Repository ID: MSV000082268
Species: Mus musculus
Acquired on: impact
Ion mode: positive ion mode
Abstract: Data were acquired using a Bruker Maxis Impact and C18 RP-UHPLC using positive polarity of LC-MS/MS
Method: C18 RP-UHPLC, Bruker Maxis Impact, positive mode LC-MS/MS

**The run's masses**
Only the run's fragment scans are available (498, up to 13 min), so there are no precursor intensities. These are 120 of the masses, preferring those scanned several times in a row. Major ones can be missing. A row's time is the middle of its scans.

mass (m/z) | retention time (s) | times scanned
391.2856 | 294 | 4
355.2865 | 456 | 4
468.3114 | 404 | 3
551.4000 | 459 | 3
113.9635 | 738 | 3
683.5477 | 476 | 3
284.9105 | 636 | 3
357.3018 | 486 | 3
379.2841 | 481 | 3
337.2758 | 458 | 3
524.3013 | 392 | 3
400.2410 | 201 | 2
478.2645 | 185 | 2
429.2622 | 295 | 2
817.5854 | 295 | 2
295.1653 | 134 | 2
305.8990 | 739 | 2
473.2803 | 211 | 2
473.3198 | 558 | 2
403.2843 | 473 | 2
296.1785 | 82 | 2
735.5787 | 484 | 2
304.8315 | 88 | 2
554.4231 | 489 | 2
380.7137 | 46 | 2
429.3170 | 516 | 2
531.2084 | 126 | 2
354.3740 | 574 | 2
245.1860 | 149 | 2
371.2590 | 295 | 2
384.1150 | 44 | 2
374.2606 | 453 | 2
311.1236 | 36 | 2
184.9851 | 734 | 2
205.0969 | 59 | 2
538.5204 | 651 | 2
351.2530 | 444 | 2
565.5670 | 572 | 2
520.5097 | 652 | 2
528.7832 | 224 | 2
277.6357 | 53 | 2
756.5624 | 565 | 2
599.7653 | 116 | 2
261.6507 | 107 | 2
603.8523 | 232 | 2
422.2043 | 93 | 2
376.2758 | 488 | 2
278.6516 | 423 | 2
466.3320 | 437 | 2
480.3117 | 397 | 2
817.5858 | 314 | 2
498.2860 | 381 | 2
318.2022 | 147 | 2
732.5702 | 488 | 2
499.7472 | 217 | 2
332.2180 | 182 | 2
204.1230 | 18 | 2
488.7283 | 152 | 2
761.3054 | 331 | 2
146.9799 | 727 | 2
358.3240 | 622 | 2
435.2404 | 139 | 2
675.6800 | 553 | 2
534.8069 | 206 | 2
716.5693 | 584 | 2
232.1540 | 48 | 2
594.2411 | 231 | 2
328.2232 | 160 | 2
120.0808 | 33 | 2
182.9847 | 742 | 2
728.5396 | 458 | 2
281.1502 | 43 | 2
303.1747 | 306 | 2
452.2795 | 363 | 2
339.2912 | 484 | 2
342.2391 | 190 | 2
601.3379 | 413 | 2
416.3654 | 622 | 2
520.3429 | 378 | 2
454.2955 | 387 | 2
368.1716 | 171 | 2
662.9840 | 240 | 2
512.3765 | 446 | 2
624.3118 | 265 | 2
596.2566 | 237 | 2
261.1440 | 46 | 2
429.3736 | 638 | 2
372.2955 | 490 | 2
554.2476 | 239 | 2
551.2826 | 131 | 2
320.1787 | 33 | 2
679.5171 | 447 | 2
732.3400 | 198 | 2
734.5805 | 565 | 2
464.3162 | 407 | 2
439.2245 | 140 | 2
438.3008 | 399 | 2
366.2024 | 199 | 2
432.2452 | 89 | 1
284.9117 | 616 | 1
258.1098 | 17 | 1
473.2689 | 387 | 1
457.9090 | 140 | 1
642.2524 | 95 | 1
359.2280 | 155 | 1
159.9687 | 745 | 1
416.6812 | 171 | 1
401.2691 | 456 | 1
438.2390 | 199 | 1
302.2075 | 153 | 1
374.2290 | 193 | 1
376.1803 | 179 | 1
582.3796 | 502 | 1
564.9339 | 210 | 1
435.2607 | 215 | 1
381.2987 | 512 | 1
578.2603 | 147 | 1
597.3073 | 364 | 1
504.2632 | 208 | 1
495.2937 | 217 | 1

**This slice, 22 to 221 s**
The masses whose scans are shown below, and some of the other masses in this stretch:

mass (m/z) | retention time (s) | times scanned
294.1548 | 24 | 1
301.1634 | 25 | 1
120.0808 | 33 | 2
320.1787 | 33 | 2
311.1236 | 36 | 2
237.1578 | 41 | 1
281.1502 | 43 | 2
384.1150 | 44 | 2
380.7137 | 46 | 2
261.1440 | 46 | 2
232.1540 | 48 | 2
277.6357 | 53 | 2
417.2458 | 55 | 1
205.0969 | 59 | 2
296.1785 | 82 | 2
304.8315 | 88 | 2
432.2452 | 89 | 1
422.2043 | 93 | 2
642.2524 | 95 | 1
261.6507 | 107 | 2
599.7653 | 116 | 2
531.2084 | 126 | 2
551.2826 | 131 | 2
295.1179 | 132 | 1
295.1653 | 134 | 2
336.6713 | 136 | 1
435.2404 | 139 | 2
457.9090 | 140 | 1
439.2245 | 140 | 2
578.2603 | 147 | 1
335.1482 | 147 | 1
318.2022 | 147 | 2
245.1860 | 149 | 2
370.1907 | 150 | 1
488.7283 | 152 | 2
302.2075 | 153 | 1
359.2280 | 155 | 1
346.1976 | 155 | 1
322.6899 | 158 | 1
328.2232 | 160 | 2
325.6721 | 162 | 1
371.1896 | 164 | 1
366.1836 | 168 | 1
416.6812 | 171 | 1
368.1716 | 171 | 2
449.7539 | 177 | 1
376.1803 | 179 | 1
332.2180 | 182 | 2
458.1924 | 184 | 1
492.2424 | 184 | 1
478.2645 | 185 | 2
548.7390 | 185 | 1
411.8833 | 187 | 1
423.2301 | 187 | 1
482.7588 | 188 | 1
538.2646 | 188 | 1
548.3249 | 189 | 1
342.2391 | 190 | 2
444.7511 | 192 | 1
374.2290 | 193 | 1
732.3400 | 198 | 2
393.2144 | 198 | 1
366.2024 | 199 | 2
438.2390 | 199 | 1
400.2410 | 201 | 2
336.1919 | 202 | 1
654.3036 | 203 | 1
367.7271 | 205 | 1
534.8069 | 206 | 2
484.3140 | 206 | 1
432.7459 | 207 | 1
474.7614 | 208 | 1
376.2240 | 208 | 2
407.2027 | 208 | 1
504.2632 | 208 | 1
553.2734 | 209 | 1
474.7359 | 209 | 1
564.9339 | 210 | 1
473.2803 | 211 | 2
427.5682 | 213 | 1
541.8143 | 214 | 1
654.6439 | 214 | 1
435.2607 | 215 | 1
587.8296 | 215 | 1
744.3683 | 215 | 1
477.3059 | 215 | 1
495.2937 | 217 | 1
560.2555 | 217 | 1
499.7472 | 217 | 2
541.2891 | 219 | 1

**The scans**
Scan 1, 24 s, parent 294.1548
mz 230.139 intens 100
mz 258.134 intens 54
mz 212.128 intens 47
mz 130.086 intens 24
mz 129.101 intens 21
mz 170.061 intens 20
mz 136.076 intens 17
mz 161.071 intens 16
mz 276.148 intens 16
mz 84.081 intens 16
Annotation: Tentative composition C12H24NO7+. Confidence 0.54.
Possible structures for C12H23NO7 [M+H]+ (probability):
0.24 CC(C)CC(NC(C=O)C(O)C(O)C(O)CO)C(=O)O
0.76 other
Assigned peaks:
276.148 C12H22NO6+ (loss of H2O)
258.134 C12H20NO5+ (loss of 2 H2O)
230.139 C11H20NO4+ (loss of CH2O2 + H2O)
212.128 C11H18NO3+
136.076 C8H10NO+
130.086 C6H12NO2+
84.081 C5H10N+

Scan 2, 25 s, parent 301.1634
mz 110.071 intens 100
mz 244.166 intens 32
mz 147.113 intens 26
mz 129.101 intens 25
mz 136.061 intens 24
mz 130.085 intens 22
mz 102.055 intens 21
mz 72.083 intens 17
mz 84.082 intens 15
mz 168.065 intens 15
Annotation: By mass alone: 102.055 C4H8NO2+, 84.082 C5H10N+. Commonly read as 84.082 (lysine or pipecolate immonium), though other structures fit.

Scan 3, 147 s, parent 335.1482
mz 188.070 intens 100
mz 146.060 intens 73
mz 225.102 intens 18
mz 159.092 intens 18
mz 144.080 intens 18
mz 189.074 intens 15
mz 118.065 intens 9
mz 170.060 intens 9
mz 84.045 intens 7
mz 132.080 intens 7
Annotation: C13H24N3O5S+; most likely C13H23N3O5S as [M+H]+. No structure assigned. Confidence 0.89. Class: Carboxylic acids and derivatives. What was isolated is the M+1 isotope of that ion.

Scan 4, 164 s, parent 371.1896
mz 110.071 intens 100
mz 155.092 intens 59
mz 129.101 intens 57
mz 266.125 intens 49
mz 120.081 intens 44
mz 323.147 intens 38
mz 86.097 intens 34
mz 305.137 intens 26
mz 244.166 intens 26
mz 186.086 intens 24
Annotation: By mass alone: 86.097 C5H12N+. Commonly read as 86.097 (leucine or isoleucine immonium), though other structures fit.

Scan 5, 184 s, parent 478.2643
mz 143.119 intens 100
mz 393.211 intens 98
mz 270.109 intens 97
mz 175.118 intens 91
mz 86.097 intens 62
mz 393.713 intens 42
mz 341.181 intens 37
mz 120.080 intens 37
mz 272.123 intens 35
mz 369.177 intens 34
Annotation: By mass alone: 86.097 C5H12N+. Commonly read as 86.097 (leucine or isoleucine immonium), though other structures fit.

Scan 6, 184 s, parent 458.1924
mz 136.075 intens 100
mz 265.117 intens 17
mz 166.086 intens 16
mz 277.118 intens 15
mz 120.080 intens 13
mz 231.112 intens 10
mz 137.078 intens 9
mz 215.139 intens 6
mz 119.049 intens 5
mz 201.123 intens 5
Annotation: Tentatively Tyr-Glu-Phe, NC(Cc1ccc(O)cc1)C(=O)NC(CCC(=O)O)C(=O)NC(Cc1ccccc1)C(=O)O or a related isomer (C23H27N3O7, [M+H]+). Confidence 0.63.
Assigned peaks:
277.118 C14H17N2O4+
265.117 C13H17N2O4+
231.112 C13H15N2O2+
215.139 C10H19N2O3+
201.123 C9H17N2O3+
166.086 C9H12NO2+
136.075 C8H10NO+
119.049 C8H7O+

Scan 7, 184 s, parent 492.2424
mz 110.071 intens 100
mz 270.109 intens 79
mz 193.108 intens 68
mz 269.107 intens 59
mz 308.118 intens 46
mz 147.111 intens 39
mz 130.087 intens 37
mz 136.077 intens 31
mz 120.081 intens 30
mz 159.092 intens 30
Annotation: By mass alone: 147.111 C6H15N2O2+.

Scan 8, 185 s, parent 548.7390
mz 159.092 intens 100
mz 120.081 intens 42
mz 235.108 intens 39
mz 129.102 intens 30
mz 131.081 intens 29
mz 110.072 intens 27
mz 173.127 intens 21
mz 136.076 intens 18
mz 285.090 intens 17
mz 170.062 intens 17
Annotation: No annotation.

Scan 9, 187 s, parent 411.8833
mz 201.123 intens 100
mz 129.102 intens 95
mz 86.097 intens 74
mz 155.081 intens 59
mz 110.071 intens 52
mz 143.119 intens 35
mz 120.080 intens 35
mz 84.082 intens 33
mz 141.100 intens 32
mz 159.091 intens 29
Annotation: By mass alone: 86.097 C5H12N+, 84.082 C5H10N+. Commonly read as 86.097 (leucine or isoleucine immonium), 84.082 (lysine or pipecolate immonium), though other structures fit.

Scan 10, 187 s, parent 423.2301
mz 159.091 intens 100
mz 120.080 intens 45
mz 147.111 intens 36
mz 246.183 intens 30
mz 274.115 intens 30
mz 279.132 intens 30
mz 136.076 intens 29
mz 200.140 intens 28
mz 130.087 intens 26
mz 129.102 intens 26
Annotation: Tentative composition C25H31N2O4+. Another ion of the same compound would help confirm this. Confidence 0.51.
Assigned peaks:
279.132 C14H19N2O4+
159.091 C10H11N2+
136.076 C8H10NO+
130.087 C6H12NO2+
129.102 C6H13N2O+

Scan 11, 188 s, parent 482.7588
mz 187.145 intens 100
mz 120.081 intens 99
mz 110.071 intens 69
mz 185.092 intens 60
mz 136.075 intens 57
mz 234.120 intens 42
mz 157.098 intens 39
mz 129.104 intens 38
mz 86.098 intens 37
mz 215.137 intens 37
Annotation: By mass alone: 129.104 C6H13N2O+, 86.098 C5H12N+. Commonly read as 86.098 (leucine or isoleucine immonium), though other structures fit.

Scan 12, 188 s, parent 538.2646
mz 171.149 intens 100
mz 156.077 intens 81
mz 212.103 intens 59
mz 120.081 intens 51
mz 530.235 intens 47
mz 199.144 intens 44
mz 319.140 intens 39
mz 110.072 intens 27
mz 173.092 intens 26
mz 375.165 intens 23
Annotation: No annotation.

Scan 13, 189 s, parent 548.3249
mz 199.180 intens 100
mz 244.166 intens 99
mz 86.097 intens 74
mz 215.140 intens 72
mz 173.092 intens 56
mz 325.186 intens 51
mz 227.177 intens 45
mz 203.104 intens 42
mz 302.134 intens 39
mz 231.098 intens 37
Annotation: By mass alone: 86.097 C5H12N+. Commonly read as 86.097 (leucine or isoleucine immonium), though other structures fit.

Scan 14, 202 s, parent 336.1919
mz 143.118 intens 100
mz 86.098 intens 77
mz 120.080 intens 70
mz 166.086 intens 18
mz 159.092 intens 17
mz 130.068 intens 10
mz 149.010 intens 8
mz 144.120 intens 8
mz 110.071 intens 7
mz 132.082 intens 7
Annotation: C17H26N3O4+; most likely C17H25N3O4 as [M+H]+. No structure assigned. Confidence 0.96.
Possible structures for C17H25N3O4 [M+H]+ (probability):
0.22 Gly-Ile-Phe, CCC(C)C(NC(=O)CN)C(=O)NC(Cc1ccccc1)C(=O)O
0.19 Gly-Leu-Phe, CC(C)CC(NC(=O)CN)C(=O)NC(Cc1ccccc1)C(=O)O
0.59 other
Assigned peaks:
166.086 C9H12NO2+
159.092 C10H11N2+
143.118 C7H15N2O+
132.082 C9H10N+
110.071 C5H8N3+
86.098 C5H12N+

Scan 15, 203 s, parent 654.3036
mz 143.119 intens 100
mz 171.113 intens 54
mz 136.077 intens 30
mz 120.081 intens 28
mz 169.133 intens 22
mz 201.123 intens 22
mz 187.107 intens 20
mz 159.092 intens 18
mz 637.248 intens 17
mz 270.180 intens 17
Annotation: No confident match or formula.

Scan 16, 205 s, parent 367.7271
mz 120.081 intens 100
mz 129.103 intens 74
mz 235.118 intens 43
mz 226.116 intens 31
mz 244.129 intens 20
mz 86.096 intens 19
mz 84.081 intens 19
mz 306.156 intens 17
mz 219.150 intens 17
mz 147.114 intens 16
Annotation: By mass alone: 86.096 C5H12N+, 84.081 C5H10N+. Commonly read as 86.096 (leucine or isoleucine immonium), 84.081 (lysine or pipecolate immonium), though other structures fit.

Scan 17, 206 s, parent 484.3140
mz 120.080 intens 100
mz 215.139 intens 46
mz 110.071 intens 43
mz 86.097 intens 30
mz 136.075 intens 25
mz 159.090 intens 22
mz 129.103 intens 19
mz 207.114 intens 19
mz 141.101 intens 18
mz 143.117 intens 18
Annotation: C23H42N5O6+; most likely C23H41N5O6 as [M+H]+. No structure assigned. This scan alone may not settle the call. Confidence 0.71.
Assigned peaks:
215.139 C10H19N2O3+
207.114 C11H15N2O2+
159.090 C10H11N2+
143.117 C7H15N2O+
136.075 C8H10NO+
129.103 C6H13N2O+
110.071 C5H8N3+
86.097 C5H12N+

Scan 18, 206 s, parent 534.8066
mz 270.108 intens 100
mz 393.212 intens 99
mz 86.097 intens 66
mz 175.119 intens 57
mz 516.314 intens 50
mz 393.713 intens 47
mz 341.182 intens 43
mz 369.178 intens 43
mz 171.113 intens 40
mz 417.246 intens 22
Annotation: By mass alone: 86.097 C5H12N+. Commonly read as 86.097 (leucine or isoleucine immonium), though other structures fit.

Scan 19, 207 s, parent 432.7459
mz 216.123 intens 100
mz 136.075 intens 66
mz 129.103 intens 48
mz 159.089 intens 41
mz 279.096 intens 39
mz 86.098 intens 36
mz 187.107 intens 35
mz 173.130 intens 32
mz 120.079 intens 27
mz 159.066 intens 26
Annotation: By mass alone: 86.098 C5H12N+. Commonly read as 86.098 (leucine or isoleucine immonium), though other structures fit.

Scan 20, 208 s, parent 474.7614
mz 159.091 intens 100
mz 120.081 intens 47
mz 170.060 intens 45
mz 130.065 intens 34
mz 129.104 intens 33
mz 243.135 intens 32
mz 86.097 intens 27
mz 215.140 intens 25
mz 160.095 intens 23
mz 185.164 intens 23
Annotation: By mass alone: 86.097 C5H12N+.

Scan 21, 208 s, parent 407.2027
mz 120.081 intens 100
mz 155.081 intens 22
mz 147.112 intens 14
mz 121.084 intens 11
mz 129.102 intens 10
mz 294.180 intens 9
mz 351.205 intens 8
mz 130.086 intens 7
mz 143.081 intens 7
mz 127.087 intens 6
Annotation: Formula candidates: C17H31N2O9+ 0.10; C21H31N2O4S+ 0.09.

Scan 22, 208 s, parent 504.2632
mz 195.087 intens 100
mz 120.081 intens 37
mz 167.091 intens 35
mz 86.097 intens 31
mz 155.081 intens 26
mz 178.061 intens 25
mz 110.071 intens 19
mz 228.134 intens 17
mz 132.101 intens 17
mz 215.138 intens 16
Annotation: By mass alone: 86.097 C5H12N+. Commonly read as 86.097 (leucine or isoleucine immonium), though other structures fit.

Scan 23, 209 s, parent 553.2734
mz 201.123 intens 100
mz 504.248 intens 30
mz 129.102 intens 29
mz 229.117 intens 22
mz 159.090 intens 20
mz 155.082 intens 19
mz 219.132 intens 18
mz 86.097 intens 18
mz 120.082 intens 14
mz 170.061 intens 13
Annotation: By mass alone: 86.097 C5H12N+. Commonly read as 86.097 (leucine or isoleucine immonium), though other structures fit.

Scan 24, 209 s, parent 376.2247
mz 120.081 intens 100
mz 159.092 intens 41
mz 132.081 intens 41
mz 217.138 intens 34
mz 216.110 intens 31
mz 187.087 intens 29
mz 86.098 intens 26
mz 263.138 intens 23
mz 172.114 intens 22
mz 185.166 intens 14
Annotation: Tentative composition C17H34N3O4S+. This scan alone may not settle the call. Confidence 0.71.
Assigned peaks:
217.138 C10H21N2OS+
187.087 C11H11N2O+
185.166 C10H21N2O+
159.092 C10H11N2+
132.081 C9H10N+
86.098 C5H12N+

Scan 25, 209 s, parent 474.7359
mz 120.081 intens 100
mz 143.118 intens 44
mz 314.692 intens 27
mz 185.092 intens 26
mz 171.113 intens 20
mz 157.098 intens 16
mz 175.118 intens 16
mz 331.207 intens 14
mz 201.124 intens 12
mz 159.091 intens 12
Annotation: Unknown.

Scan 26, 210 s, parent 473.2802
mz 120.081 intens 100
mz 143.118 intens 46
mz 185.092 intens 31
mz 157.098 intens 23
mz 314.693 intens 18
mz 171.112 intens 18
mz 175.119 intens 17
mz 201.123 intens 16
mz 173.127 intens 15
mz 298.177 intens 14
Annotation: C22H41N4O5S+; most likely C22H40N4O5S as [M+H]+. No structure assigned. This scan alone may not settle the call. Confidence 0.78.
Assigned peaks:
201.123 C9H17N2O3+
185.092 C8H13N2O3+
175.119 C6H15N4O2+
173.127 C8H17N2O2+
171.112 C8H15N2O2+
157.098 C7H13N2O2+
143.118 C7H15N2O+

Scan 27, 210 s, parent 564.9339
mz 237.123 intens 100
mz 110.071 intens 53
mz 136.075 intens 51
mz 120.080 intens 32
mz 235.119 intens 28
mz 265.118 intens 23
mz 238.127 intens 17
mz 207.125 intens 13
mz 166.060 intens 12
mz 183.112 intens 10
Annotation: Unknown.

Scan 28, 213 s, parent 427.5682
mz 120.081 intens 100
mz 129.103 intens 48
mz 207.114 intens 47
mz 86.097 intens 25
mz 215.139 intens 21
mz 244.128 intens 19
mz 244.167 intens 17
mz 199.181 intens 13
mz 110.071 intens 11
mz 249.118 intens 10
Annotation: By mass alone: 86.097 C5H12N+. Commonly read as 86.097 (leucine or isoleucine immonium), though other structures fit.

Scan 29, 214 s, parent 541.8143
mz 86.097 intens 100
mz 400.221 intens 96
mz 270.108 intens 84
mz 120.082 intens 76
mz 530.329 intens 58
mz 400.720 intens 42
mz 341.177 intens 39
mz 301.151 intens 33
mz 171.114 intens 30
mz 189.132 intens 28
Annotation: By mass alone: 86.097 C5H12N+. Commonly read as 86.097 (leucine or isoleucine immonium), though other structures fit.

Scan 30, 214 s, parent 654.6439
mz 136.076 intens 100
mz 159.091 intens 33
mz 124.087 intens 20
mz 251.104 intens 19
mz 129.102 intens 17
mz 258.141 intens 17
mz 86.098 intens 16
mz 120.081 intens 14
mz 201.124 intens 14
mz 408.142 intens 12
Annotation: By mass alone: 86.098 C5H12N+. Commonly read as 86.098 (leucine or isoleucine immonium), though other structures fit. Formula candidates: C41H84NO4+ 0.50.

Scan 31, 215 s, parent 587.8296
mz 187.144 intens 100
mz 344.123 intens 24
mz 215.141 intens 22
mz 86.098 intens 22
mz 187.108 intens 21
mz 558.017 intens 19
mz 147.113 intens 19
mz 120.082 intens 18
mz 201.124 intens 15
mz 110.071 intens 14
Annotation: By mass alone: 86.098 C5H12N+.

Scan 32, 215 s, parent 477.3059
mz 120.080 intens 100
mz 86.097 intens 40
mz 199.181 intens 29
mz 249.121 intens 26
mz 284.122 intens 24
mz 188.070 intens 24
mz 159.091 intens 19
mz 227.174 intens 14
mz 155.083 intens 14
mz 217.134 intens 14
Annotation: By mass alone: 86.097 C5H12N+. Commonly read as 86.097 (leucine or isoleucine immonium), though other structures fit.

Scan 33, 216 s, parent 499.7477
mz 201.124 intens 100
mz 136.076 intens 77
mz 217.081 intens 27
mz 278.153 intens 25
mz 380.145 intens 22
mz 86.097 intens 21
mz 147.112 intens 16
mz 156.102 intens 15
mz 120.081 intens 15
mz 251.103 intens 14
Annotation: By mass alone: 86.097 C5H12N+. Commonly read as 86.097 (leucine or isoleucine immonium), though other structures fit.

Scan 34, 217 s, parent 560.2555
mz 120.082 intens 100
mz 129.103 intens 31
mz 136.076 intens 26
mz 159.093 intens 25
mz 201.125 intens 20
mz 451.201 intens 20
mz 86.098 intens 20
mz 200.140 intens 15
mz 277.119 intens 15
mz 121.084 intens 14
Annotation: Tentative composition C25H39N5NaO6S+. Another ion of the same compound would help confirm this. Confidence 0.73.
Assigned peaks:
159.093 C10H11N2+
136.076 C8H10NO+
129.103 C6H13N2O+
86.098 C5H12N+

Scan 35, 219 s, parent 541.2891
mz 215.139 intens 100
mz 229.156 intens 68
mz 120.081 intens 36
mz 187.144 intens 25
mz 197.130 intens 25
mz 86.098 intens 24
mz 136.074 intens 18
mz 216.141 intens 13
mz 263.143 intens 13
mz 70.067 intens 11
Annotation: By mass alone: 86.098 C5H12N+, 70.067 C4H8N+. Commonly read as 86.098 (leucine or isoleucine immonium), though other structures fit.

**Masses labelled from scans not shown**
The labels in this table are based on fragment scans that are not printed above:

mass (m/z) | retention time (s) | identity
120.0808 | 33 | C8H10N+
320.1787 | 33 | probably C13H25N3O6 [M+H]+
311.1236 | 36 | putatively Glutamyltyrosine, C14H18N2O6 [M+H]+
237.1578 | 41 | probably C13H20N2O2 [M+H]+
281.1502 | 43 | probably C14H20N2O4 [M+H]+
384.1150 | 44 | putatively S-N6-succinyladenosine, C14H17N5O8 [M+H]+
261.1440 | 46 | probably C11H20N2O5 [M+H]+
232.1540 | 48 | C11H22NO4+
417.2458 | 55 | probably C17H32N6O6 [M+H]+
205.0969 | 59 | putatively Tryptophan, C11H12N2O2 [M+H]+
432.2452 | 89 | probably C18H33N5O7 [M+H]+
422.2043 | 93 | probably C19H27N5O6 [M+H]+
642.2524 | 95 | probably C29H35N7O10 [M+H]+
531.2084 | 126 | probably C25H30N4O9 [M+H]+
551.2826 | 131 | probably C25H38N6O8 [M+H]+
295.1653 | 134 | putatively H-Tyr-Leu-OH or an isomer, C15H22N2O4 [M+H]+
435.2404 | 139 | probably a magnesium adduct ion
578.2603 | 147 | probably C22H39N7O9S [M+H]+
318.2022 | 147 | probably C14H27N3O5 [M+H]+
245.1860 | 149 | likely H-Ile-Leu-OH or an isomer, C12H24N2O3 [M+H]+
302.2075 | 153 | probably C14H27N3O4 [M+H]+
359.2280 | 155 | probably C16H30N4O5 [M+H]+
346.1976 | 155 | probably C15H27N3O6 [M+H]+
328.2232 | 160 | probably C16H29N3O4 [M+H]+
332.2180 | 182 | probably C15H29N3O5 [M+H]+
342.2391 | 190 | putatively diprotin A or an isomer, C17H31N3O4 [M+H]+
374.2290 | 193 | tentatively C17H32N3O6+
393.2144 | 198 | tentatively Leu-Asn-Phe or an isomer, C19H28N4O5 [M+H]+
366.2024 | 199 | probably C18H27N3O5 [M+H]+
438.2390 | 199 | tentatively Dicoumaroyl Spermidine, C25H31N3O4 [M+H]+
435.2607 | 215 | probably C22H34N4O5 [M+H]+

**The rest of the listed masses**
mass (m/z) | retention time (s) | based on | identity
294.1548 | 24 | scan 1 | tentatively C12H24NO7+
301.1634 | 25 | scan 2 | not assigned
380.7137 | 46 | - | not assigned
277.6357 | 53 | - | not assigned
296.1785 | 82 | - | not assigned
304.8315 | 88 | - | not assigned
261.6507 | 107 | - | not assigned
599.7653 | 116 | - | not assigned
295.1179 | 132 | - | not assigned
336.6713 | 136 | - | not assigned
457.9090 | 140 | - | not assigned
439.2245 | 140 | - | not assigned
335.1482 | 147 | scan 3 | perhaps an isotope peak of C13H24N3O5S+
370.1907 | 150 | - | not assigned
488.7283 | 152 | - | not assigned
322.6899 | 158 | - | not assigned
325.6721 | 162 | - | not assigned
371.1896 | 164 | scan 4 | not assigned
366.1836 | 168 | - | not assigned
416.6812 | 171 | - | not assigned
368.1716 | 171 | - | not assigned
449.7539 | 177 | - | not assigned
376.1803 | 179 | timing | probably [M+2Na-H]+ of the molecule that gives 332.2180 (C15H29N3O5)
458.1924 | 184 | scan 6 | tentatively Tyr-Glu-Phe or an isomer, C23H27N3O7 [M+H]+
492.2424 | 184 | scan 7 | not assigned
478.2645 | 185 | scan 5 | not assigned
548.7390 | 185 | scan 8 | not assigned
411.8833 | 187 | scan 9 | not assigned
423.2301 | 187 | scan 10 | tentatively C25H31N2O4+
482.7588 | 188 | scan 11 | not assigned
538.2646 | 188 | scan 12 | not assigned
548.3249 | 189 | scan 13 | not assigned
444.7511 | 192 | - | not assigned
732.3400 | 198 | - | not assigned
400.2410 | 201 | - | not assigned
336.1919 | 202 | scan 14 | probably C17H25N3O4 [M+H]+
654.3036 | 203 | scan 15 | not assigned
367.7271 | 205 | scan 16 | not assigned
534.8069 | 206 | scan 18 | not assigned
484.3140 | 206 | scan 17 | probably C23H41N5O6 [M+H]+
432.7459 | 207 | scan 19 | not assigned
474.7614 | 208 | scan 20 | not assigned
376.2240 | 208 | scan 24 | tentatively C17H34N3O4S+
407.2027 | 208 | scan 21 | not assigned
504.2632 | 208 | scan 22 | not assigned
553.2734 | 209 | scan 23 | not assigned
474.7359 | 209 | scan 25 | not assigned
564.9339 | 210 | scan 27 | not assigned
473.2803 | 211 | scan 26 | probably C22H40N4O5S [M+H]+
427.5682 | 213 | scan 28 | not assigned
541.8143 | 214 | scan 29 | not assigned
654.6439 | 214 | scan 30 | not assigned
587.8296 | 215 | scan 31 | not assigned
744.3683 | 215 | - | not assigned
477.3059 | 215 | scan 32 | not assigned
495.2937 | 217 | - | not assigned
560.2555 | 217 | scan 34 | tentatively C25H39N5NaO6S+
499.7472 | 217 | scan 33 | not assigned
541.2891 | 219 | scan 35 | not assigned

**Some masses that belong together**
- At 182 s, 2 masses probably come from one molecule, C15H29N3O5: 332.2180 [M+H]+ and 376.1803 [M+2Na-H]+.